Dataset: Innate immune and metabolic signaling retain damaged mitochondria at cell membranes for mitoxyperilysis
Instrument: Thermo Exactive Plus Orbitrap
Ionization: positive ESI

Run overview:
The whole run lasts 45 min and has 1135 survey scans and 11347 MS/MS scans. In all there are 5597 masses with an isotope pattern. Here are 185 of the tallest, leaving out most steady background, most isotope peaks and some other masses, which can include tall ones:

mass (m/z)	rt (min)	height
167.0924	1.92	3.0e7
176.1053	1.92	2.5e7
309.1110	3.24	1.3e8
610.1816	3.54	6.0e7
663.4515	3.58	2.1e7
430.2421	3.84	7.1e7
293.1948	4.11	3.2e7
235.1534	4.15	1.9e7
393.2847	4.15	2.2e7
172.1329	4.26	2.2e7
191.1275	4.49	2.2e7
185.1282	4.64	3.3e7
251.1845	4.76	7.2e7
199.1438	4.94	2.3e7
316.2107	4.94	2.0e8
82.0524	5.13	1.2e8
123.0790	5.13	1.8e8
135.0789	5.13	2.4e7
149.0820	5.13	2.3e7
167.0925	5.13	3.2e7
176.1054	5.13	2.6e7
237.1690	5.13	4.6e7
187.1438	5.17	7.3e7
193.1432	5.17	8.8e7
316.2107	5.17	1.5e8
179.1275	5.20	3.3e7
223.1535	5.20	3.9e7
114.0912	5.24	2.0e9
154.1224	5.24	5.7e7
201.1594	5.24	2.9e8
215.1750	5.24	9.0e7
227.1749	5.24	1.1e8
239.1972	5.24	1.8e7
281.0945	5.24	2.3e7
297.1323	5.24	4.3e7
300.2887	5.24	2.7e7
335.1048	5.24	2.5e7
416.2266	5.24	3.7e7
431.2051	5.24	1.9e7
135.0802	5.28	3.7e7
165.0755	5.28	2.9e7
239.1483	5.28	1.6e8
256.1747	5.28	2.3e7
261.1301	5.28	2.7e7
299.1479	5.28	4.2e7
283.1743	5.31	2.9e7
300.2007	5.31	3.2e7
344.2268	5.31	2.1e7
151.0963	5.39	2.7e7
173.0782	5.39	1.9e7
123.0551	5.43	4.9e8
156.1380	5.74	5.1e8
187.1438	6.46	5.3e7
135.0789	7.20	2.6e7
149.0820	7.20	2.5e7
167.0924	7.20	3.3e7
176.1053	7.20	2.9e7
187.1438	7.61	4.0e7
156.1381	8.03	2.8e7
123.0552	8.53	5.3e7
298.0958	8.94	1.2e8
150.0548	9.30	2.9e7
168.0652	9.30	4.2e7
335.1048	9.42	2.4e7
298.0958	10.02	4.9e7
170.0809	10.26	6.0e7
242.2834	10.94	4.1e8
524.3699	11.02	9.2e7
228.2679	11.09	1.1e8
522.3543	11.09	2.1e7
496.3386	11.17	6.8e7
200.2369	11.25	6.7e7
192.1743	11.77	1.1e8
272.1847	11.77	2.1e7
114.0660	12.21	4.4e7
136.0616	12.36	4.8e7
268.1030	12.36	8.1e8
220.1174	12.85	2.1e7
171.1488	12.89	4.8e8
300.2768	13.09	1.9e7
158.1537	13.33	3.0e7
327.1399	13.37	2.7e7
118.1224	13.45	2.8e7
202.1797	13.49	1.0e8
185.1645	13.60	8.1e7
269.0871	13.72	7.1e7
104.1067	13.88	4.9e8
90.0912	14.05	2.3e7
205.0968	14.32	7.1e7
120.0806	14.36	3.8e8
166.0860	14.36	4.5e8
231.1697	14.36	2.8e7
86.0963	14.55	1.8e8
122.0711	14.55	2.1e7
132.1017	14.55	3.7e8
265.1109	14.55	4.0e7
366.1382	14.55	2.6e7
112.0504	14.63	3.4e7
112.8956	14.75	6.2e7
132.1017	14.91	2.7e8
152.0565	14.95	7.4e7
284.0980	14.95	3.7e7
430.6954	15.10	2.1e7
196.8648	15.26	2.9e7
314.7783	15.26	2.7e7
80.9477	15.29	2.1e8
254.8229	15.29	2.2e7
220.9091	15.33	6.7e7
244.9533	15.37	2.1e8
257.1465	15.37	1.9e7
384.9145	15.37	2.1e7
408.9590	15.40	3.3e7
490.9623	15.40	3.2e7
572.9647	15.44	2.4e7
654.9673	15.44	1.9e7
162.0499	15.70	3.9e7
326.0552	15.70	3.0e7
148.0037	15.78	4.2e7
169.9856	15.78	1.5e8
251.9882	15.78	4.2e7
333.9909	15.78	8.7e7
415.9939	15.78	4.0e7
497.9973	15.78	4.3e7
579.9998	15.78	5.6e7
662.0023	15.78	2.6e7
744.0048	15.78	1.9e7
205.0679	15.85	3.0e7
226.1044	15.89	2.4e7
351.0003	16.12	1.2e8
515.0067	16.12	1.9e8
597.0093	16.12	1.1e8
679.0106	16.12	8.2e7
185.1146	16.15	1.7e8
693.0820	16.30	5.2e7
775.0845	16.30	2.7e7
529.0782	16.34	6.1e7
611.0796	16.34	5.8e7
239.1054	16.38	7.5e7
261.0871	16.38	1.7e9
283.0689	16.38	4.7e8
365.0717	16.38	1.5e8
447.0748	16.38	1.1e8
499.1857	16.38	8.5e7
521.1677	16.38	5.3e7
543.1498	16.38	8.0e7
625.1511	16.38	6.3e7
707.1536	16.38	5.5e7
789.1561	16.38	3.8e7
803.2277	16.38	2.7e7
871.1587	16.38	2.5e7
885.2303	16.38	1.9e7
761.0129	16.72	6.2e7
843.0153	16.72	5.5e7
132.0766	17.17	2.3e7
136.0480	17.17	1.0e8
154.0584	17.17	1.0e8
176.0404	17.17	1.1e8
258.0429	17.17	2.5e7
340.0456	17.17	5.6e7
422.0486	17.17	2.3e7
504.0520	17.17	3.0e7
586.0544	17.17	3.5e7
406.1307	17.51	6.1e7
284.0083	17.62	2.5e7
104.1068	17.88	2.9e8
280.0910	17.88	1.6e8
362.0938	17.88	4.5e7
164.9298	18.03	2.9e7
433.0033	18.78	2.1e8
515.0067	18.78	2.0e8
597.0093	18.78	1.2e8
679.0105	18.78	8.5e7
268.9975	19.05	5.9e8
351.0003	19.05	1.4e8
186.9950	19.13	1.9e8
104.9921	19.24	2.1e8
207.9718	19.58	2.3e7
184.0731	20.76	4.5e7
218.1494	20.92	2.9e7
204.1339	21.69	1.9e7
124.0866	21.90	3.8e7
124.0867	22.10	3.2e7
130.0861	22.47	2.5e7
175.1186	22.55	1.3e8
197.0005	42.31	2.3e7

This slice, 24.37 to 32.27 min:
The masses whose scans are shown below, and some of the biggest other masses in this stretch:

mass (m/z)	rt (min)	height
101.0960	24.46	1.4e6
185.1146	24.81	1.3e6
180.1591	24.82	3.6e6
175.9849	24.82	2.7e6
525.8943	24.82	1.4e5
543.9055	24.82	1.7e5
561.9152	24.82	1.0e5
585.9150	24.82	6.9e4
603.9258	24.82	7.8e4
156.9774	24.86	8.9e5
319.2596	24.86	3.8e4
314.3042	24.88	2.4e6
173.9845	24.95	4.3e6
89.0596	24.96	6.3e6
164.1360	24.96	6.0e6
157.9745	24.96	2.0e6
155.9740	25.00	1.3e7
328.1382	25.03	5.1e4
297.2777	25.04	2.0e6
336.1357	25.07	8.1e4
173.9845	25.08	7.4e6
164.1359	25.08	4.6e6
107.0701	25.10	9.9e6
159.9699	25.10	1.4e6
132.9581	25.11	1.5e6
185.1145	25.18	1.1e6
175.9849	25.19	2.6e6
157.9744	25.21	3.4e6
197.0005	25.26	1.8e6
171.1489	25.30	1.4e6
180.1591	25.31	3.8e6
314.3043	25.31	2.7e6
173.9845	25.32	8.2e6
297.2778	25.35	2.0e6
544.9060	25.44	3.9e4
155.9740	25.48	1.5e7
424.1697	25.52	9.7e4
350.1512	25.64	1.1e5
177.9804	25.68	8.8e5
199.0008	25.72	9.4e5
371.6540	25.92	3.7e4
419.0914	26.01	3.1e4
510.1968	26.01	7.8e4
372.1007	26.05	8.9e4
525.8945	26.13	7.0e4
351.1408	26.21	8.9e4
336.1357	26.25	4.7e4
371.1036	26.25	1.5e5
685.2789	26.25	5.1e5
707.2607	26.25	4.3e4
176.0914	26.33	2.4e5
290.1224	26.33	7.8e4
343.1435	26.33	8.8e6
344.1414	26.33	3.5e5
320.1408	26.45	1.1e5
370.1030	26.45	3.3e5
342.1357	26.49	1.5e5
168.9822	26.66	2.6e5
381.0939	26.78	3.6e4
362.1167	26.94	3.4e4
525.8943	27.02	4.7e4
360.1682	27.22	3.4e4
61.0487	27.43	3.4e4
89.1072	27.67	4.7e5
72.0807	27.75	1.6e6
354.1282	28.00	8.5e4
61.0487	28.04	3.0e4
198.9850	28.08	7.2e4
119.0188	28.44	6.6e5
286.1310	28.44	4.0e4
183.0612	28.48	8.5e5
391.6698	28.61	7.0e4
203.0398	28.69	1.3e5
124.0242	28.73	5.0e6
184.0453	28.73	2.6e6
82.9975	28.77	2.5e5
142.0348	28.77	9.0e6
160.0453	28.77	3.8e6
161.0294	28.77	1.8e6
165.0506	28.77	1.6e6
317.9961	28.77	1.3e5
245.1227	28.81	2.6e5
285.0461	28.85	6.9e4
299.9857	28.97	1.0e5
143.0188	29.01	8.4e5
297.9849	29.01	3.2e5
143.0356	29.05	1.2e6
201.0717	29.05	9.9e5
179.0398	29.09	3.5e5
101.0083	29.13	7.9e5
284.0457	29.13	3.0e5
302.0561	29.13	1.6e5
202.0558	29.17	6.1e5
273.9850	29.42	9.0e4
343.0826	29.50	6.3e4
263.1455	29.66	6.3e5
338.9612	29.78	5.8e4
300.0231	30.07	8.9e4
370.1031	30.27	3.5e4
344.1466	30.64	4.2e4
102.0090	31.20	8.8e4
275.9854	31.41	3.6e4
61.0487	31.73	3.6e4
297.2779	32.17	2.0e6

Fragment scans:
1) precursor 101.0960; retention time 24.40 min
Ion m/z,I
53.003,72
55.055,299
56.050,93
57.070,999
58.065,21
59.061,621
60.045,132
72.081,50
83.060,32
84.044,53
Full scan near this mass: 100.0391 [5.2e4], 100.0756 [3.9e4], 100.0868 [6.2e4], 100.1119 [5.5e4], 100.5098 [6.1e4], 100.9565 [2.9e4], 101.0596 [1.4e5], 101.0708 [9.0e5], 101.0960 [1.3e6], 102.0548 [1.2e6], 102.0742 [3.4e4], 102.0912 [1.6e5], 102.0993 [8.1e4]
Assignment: Mass differences fit C2H6O to 55.055. C6H13O+; most likely C6H12O as [M+H]+. No structure assigned. Estimated probability 0.90. Class: Organooxygen compounds.
Ranked candidates:
- 0.16 n-Butyl vinyl ether, C=COCCCC as [M+H]+
- 0.04 2-Butoxyethanol, CCCCOCCO as [M+H-H2O]+
- 0.04 1-ethenoxy-2-methylpropane, C=COCC(C)C as [M+H]+
- 0.03 3-methylpentanal, CCC(C)CC=O as [M+H]+
- 0.03 3,3-Dimethylbutyraldehyde, CC(C)(C)CC=O as [M+H]+
- 0.70 not listed

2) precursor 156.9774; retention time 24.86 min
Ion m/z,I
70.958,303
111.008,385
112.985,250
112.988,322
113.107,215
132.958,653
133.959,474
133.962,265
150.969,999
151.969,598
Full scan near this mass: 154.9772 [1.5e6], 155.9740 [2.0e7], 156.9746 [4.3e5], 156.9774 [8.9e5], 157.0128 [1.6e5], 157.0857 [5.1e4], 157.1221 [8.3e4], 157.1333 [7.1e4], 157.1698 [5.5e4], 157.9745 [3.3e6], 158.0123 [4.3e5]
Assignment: Likely inorganic or metal-containing ion. Estimated probability 0.80. The spectrum may be mixed.

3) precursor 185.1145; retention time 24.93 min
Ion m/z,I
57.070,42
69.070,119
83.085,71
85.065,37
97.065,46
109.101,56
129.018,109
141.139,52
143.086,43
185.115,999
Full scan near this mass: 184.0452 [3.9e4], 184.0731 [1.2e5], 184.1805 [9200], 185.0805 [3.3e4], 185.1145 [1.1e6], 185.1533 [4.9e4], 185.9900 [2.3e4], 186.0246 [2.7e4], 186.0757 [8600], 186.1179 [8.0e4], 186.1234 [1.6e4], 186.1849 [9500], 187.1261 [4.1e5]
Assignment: Low-mass fragments fit 57.070 C4H9+.

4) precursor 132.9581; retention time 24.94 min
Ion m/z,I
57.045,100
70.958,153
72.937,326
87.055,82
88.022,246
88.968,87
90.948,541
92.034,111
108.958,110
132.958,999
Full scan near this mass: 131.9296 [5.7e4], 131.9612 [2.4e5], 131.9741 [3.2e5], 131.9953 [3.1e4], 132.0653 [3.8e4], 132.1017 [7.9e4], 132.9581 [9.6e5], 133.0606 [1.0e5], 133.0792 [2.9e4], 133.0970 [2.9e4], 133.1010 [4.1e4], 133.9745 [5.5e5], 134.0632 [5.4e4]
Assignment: Reads as iron adduct ion (FeC2H5O3+). Estimated probability 0.97.

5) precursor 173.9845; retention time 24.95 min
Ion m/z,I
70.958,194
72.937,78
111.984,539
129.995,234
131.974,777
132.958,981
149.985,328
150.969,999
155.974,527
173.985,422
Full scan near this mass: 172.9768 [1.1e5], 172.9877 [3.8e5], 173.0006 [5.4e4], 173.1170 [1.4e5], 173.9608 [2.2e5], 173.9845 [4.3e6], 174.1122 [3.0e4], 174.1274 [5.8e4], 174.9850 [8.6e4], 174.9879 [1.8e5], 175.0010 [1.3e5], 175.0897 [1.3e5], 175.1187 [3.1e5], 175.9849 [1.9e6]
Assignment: Likely inorganic or metal-containing ion. Estimated probability 0.80.

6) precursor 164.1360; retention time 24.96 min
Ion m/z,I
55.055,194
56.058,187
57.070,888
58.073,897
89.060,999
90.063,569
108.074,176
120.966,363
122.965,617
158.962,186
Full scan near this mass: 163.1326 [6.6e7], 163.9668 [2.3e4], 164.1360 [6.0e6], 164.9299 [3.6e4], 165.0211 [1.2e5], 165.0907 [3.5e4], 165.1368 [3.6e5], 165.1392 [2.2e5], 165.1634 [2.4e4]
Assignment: Mass differences fit C4H8 to 108.074.

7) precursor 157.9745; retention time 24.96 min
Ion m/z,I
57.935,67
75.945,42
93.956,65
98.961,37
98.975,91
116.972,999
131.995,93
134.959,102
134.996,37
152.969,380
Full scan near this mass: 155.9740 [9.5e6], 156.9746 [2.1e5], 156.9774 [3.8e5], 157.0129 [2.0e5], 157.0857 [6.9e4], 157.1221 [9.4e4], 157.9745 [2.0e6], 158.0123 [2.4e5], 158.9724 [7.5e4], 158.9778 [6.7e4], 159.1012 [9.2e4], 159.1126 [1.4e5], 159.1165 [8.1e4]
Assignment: Likely inorganic or metal-containing ion. Estimated probability 0.80.

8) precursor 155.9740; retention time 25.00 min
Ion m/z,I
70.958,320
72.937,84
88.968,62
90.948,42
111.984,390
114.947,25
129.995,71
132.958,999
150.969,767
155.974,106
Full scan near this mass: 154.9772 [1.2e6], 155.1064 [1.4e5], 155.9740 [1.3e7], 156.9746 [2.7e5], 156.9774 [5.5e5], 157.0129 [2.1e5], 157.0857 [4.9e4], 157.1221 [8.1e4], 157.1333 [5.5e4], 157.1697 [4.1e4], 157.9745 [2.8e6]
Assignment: Likely inorganic or metal-containing ion. Estimated probability 0.80.

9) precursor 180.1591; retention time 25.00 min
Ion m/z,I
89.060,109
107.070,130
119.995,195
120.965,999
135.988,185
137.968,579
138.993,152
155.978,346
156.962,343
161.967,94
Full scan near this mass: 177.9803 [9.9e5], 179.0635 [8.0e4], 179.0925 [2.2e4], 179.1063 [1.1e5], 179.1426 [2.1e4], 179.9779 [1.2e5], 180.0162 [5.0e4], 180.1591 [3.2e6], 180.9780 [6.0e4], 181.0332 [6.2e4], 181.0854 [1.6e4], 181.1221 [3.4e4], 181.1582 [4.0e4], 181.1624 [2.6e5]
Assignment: Likely inorganic or metal-containing ion. A better scan would help confirm this. Estimated probability 0.78.

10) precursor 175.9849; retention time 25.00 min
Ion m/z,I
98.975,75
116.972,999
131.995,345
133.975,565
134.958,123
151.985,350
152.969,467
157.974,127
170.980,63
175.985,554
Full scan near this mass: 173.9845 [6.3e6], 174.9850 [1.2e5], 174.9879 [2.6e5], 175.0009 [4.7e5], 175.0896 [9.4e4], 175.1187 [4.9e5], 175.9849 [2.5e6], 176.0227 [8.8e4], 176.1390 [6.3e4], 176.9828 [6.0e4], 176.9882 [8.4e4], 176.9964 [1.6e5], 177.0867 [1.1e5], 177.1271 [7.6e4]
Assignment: Likely inorganic or metal-containing ion. Estimated probability 0.80.

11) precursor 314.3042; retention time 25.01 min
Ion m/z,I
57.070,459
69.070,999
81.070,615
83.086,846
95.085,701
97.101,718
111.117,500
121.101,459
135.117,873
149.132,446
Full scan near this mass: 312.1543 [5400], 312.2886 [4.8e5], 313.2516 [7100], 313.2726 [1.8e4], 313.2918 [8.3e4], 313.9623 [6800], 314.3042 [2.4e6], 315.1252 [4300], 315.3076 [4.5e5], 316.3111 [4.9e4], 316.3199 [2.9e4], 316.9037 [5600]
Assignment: Fragments: 135.117 C10H15+, 97.101 C7H13+, 95.085 C7H11+, 83.086 C6H11+, 81.070 C6H9+, 69.070 C5H9+. C19H40NO2+; most likely C19H36O2 as [M+NH4]+. No structure assigned. Estimated probability 0.71. Class: Fatty Acyls.

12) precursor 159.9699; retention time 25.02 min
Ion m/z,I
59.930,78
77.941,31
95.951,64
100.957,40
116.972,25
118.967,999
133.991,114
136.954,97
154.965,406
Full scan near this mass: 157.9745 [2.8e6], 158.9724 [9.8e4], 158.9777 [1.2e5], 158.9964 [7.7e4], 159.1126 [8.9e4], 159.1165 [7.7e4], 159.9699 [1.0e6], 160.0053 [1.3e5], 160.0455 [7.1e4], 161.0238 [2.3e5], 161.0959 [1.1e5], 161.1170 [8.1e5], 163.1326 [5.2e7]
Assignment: Likely inorganic or metal-containing ion. Estimated probability 0.80.

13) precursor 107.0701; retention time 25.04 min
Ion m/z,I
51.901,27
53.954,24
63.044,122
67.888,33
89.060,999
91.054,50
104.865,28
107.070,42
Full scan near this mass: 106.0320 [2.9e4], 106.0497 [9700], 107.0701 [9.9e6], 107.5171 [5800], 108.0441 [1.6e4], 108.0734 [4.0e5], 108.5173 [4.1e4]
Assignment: Mass differences fit H2O to 89.060. [M+H]+ of C4H10O3, probably Diethylene glycol, OCCOCCO. Estimated probability 0.70. Class: Organooxygen compounds.
Ranked candidates for C4H10O3 [M+H]+:
- 0.70 Diethylene glycol, OCCOCCO
- 0.30 not listed

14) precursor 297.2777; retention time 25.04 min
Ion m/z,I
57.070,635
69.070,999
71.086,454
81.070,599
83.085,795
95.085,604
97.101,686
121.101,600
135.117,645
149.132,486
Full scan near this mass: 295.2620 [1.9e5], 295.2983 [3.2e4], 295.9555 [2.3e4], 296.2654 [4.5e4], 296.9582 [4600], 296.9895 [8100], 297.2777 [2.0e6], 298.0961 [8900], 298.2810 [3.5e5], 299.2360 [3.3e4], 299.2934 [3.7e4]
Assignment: A weak lead: FA 18:1 methyl ester, C19H36O2, [M+H]+. Estimated probability 0.65.

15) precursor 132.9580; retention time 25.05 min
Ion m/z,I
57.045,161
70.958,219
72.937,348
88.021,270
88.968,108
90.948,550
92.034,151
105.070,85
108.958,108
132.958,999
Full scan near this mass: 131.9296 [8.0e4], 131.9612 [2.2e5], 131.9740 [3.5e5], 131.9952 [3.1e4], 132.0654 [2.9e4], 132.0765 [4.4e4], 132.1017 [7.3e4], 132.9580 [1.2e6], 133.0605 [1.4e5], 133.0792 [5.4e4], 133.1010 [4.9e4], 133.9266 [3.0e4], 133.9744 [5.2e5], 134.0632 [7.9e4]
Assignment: Reads as iron adduct ion (FeC2H5O3+). Estimated probability 0.97.

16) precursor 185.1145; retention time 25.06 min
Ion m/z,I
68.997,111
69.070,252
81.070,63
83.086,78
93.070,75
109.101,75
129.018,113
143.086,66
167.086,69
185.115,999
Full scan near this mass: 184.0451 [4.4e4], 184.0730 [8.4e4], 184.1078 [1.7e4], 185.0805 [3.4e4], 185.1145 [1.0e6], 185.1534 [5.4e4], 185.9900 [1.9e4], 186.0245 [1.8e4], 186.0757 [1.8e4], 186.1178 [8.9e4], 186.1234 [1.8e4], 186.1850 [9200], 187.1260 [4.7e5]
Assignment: Not annotated.

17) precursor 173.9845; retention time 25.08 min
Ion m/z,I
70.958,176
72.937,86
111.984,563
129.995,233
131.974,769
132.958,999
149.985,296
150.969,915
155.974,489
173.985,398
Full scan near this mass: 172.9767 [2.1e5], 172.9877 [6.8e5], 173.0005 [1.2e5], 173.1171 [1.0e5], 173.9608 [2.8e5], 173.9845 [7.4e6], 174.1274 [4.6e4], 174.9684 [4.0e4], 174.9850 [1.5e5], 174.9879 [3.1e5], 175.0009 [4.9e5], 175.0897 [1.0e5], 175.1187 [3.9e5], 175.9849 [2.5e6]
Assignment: Likely inorganic or metal-containing ion. Estimated probability 0.80.

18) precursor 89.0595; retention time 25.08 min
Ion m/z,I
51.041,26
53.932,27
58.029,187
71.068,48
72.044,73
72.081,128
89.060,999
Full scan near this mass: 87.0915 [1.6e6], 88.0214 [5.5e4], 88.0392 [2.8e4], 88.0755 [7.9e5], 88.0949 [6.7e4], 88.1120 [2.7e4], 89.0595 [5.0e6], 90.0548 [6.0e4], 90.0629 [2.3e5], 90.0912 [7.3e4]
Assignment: Best ion formula, uncertain: C4H9O2+. This ion alone may not settle the call.

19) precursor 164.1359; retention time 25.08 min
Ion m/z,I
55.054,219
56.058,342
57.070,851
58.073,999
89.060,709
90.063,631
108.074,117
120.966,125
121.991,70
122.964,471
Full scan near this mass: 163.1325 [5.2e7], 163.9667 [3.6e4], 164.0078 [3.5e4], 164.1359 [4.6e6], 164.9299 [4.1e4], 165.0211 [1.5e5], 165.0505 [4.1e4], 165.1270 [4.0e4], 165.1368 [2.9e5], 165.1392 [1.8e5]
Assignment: Mass differences fit C4H8 to 108.074.

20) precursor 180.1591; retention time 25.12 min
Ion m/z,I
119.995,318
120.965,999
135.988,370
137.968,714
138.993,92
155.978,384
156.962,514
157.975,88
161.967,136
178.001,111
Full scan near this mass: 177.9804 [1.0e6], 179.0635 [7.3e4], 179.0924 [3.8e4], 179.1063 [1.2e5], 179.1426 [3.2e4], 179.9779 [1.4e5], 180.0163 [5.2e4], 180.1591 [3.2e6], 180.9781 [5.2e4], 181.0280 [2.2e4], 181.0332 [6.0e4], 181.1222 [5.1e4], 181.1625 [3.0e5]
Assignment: Likely inorganic or metal-containing ion. A better scan would help confirm this. Estimated probability 0.78.

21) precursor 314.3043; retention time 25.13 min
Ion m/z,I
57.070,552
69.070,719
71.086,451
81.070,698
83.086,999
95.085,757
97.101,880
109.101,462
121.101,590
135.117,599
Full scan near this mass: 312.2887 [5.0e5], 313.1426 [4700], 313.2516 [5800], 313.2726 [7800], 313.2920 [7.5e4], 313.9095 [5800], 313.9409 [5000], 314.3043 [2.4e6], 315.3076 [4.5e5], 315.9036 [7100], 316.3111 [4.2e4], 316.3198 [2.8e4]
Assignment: Fragments: 97.101 C7H13+, 95.085 C7H11+, 83.086 C6H11+. C19H40NO2+; most likely C19H36O2 as [M+NH4]+. No structure assigned. Estimated probability 0.72. Class: Fatty Acyls.

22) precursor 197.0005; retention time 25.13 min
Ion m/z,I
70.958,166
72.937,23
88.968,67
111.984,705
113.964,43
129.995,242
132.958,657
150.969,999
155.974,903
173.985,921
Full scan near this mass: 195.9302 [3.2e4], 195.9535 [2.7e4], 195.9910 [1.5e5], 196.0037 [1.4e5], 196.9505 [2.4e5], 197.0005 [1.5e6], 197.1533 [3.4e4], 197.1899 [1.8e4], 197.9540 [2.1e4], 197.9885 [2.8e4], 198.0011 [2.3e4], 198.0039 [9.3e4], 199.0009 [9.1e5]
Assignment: Likely inorganic or metal-containing ion. Estimated probability 0.80.

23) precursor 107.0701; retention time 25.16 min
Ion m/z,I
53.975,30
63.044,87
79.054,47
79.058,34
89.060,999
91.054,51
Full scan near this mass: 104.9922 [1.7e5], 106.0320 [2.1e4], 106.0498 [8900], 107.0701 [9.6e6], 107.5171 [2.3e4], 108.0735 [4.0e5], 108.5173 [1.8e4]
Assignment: Mass differences fit H2O to 89.060. Fragments: 89.060 C4H9O2+, 63.044 C2H7O2+. [M+H]+ of C4H10O3, probably Diethylene glycol, OCCOCCO. Estimated probability 0.71. Class: Organooxygen compounds.
Ranked candidates for C4H10O3 [M+H]+:
- 0.71 Diethylene glycol, OCCOCCO
- 0.29 not listed

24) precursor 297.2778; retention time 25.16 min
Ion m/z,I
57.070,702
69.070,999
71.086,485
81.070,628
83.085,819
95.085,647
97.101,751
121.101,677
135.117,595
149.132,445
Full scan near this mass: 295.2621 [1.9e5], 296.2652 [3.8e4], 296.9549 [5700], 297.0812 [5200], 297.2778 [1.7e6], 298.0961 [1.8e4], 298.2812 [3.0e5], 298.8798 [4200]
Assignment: A weak lead: FA 18:1 methyl ester, C19H36O2, [M+H]+. Estimated probability 0.65.

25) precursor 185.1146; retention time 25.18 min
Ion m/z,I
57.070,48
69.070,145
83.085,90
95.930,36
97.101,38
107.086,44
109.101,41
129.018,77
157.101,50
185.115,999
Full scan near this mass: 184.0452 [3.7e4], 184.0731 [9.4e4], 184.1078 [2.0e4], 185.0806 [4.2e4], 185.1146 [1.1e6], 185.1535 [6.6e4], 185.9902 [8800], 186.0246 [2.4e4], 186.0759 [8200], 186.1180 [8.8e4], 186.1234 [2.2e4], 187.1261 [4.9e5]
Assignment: Low-mass fragments fit 57.070 C4H9+.

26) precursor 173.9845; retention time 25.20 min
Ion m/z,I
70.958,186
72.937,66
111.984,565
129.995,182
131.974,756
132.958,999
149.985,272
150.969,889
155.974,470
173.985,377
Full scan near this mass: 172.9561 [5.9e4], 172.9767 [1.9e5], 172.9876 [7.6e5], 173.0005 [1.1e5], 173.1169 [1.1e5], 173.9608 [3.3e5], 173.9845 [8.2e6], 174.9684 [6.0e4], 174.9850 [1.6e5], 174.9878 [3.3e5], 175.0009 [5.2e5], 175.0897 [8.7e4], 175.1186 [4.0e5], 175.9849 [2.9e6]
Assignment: Likely inorganic or metal-containing ion. Estimated probability 0.80.

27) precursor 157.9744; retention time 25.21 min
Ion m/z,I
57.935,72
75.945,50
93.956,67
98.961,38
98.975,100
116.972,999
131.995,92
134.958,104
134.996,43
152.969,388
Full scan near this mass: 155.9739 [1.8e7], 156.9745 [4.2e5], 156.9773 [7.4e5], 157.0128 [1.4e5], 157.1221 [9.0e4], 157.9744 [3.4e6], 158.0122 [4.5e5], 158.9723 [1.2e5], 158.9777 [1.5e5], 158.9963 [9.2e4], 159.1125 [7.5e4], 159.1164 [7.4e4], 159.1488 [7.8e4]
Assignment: Likely inorganic or metal-containing ion. Estimated probability 0.80.

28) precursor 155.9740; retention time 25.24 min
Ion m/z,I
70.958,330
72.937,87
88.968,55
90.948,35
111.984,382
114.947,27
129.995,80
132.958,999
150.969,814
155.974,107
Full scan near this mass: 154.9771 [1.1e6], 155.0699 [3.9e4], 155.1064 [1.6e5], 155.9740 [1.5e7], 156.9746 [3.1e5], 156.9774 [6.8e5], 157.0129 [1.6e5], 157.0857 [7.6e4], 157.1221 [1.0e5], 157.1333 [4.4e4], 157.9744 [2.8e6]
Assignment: Likely inorganic or metal-containing ion. Estimated probability 0.80.

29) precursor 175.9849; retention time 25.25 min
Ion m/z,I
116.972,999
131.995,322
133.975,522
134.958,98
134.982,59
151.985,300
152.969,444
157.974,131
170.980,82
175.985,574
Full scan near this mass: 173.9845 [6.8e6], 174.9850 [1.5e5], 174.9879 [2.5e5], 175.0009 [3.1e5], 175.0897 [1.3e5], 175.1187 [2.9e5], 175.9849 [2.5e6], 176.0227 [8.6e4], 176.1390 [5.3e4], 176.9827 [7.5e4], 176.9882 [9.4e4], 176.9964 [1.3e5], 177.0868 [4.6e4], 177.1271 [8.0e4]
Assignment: Likely inorganic or metal-containing ion. Estimated probability 0.80.

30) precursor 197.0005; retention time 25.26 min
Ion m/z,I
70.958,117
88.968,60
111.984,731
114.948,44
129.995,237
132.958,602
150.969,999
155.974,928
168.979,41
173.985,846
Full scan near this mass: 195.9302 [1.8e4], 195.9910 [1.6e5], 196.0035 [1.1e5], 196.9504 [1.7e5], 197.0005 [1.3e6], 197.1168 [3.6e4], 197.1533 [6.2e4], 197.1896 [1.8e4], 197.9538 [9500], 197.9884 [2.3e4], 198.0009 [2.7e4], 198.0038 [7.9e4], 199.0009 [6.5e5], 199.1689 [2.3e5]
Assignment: Likely inorganic or metal-containing ion. Estimated probability 0.80.

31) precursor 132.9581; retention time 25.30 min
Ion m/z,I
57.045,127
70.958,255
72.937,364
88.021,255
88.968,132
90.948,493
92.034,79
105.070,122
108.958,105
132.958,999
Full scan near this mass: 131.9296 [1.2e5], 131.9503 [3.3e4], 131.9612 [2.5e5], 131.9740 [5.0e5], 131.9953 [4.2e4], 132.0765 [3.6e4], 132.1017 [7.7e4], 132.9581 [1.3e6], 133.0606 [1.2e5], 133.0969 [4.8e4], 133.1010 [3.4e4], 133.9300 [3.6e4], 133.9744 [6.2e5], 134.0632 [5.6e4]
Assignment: Reads as iron adduct ion (FeC2H5O3+). Estimated probability 0.97.

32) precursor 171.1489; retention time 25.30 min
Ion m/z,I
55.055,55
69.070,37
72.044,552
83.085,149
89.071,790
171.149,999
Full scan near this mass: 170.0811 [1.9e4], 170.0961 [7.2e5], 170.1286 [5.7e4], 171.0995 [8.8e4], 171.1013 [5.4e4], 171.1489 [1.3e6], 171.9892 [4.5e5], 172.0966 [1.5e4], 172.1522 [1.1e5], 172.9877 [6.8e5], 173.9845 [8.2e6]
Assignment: Peaks explained: 89.071 C3H9N2O+, 83.085 C6H11+, 72.044 C3H6NO+, 69.070 C5H9+, 55.055 C4H7+. C9H19N2O+; most likely C9H18N2O as [M+H]+. No structure assigned. Estimated probability 0.90.
Ranked candidates for C9H18N2O [M+H]+:
- 0.28 3-Cyclohexyl-1,1-dimethylurea, CN(C)C(=O)NC1CCCCC1
- 0.72 not listed

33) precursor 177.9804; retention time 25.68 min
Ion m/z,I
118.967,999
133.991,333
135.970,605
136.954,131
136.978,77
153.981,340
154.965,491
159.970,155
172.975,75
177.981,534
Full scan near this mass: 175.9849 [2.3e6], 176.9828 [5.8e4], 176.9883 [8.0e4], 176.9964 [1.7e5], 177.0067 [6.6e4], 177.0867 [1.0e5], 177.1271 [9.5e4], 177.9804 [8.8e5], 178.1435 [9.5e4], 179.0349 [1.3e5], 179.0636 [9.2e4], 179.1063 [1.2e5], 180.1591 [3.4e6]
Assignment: Likely inorganic or metal-containing ion. Estimated probability 0.80.

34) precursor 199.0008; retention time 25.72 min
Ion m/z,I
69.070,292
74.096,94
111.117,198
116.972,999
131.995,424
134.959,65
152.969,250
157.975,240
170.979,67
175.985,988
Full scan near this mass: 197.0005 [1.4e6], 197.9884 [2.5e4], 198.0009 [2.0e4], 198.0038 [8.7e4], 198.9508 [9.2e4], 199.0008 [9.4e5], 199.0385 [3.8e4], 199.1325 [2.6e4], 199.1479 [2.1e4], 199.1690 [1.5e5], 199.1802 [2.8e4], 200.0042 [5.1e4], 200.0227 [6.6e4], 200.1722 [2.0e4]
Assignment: Likely inorganic or metal-containing ion. Estimated probability 0.80.

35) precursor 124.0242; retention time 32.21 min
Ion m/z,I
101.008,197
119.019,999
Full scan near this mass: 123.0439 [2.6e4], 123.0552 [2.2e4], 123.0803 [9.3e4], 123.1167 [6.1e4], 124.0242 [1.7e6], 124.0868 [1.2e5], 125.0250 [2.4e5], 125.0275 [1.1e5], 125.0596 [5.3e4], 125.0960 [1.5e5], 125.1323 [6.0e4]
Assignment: Reads as magnesium adduct ion (MgC4H6NO2+). Estimated probability 0.91.

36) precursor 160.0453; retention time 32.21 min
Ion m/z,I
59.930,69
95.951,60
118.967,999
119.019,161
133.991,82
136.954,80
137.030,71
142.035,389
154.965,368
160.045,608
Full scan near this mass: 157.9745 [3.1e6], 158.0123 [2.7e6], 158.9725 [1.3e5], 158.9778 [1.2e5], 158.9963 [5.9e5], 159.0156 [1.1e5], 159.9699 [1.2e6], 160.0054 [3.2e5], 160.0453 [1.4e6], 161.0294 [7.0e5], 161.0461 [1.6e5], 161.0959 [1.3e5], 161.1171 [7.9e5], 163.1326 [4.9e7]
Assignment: Reads as magnesium adduct ion (MgC4H10NO4+). A better scan would help confirm this. Estimated probability 0.82. The spectrum may be mixed.

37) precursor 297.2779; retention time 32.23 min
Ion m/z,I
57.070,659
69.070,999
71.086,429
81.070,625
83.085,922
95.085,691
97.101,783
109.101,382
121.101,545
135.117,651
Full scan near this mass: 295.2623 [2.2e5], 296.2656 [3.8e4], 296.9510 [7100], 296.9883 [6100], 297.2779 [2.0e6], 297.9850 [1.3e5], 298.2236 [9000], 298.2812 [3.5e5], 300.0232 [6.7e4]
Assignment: Fragments: 97.101 C7H13+, 83.085 C6H11+, 69.070 C5H9+. A weak lead: FA 18:1 methyl ester, C19H36O2, [M+H]+. Estimated probability 0.65.

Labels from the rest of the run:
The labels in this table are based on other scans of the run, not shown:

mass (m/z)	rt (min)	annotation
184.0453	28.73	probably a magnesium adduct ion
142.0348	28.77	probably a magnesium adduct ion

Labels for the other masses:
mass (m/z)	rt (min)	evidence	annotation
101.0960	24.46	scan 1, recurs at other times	probably C6H12O [M+H]+ (perhaps background, or a peak's tail)
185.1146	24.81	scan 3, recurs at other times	unknown (perhaps background, or a peak's tail)
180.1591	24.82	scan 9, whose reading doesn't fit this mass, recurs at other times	unknown (perhaps background, or a peak's tail)
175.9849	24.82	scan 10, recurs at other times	probably an inorganic or metal-containing ion (perhaps background, or a peak's tail)
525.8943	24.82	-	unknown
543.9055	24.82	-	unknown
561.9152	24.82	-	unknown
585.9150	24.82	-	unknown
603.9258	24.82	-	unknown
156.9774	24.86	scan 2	probably an inorganic or metal-containing ion
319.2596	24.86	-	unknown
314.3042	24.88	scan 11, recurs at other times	probably C19H36O2 [M+NH4]+ (perhaps background, or a peak's tail)
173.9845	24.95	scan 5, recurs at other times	probably an inorganic or metal-containing ion (perhaps background, or a peak's tail)
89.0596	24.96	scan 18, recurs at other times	tentatively C4H9O2+ (perhaps background, or a peak's tail)
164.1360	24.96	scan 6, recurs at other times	unknown (perhaps background, or a peak's tail)
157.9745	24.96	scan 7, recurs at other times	probably an inorganic or metal-containing ion (perhaps background, or a peak's tail)
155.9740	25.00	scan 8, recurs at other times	probably an inorganic or metal-containing ion (perhaps background, or a peak's tail)
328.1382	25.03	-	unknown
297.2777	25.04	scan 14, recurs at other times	tentatively FA 18:1 methyl ester, C19H36O2 [M+H]+ (perhaps background, or a peak's tail)
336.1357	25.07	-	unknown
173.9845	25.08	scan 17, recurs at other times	probably an inorganic or metal-containing ion (perhaps background, or a peak's tail)
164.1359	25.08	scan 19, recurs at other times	unknown (perhaps background, or a peak's tail)
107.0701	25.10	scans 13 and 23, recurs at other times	likely Diethylene glycol, C4H10O3 [M+H]+, usually a lab contaminant (perhaps background, or a peak's tail)
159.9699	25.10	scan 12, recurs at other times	probably an inorganic or metal-containing ion (perhaps background, or a peak's tail)
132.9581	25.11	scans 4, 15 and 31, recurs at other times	probably an iron adduct ion (perhaps background, or a peak's tail)
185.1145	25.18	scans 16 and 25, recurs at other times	unknown (perhaps background, or a peak's tail)
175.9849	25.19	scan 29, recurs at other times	probably an inorganic or metal-containing ion (perhaps background, or a peak's tail)
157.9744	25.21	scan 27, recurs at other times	probably an inorganic or metal-containing ion (perhaps background, or a peak's tail)
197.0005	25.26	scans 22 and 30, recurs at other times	probably an inorganic or metal-containing ion (perhaps background, or a peak's tail)
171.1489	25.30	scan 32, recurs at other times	probably C9H18N2O [M+H]+ (perhaps background, or a peak's tail)
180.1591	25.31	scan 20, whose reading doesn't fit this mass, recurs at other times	unknown (perhaps background, or a peak's tail)
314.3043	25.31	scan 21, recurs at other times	probably C19H36O2 [M+NH4]+ (perhaps background, or a peak's tail)
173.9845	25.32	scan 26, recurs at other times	probably an inorganic or metal-containing ion (perhaps background, or a peak's tail)
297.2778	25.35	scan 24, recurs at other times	tentatively FA 18:1 methyl ester, C19H36O2 [M+H]+ (perhaps background, or a peak's tail)
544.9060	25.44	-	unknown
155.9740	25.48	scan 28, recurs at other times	probably an inorganic or metal-containing ion (perhaps background, or a peak's tail)
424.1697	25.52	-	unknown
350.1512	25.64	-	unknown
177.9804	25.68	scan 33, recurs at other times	probably an inorganic or metal-containing ion (perhaps background, or a peak's tail)
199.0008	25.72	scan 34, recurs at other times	probably an inorganic or metal-containing ion (perhaps background, or a peak's tail)
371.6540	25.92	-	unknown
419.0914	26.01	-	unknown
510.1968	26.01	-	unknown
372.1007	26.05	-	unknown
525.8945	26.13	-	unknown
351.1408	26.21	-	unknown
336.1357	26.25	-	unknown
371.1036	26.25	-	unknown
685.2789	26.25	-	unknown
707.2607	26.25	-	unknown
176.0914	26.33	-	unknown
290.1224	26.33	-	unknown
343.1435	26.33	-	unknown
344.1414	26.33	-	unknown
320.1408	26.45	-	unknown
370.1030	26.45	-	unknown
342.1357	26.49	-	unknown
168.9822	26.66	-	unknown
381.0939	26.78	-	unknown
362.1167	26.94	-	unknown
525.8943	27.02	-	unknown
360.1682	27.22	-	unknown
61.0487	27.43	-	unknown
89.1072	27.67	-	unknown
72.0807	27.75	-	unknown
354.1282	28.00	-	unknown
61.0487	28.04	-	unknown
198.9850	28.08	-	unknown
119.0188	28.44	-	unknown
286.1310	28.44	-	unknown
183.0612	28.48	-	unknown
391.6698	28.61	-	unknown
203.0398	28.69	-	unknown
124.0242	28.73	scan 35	probably a magnesium adduct ion
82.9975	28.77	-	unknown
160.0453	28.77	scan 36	probably a magnesium adduct ion
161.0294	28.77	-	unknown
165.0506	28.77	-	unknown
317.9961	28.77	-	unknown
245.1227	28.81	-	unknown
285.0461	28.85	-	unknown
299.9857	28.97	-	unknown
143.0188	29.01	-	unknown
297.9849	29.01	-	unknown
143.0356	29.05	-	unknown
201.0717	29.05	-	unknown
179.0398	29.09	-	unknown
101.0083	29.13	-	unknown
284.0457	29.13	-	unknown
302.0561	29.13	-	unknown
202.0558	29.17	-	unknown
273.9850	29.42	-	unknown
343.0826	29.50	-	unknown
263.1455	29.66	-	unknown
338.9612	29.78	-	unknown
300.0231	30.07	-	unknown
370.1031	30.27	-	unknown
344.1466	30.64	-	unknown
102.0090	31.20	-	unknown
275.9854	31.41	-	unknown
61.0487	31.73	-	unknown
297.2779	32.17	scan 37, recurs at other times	tentatively FA 18:1 methyl ester, C19H36O2 [M+H]+ (perhaps background, or a peak's tail)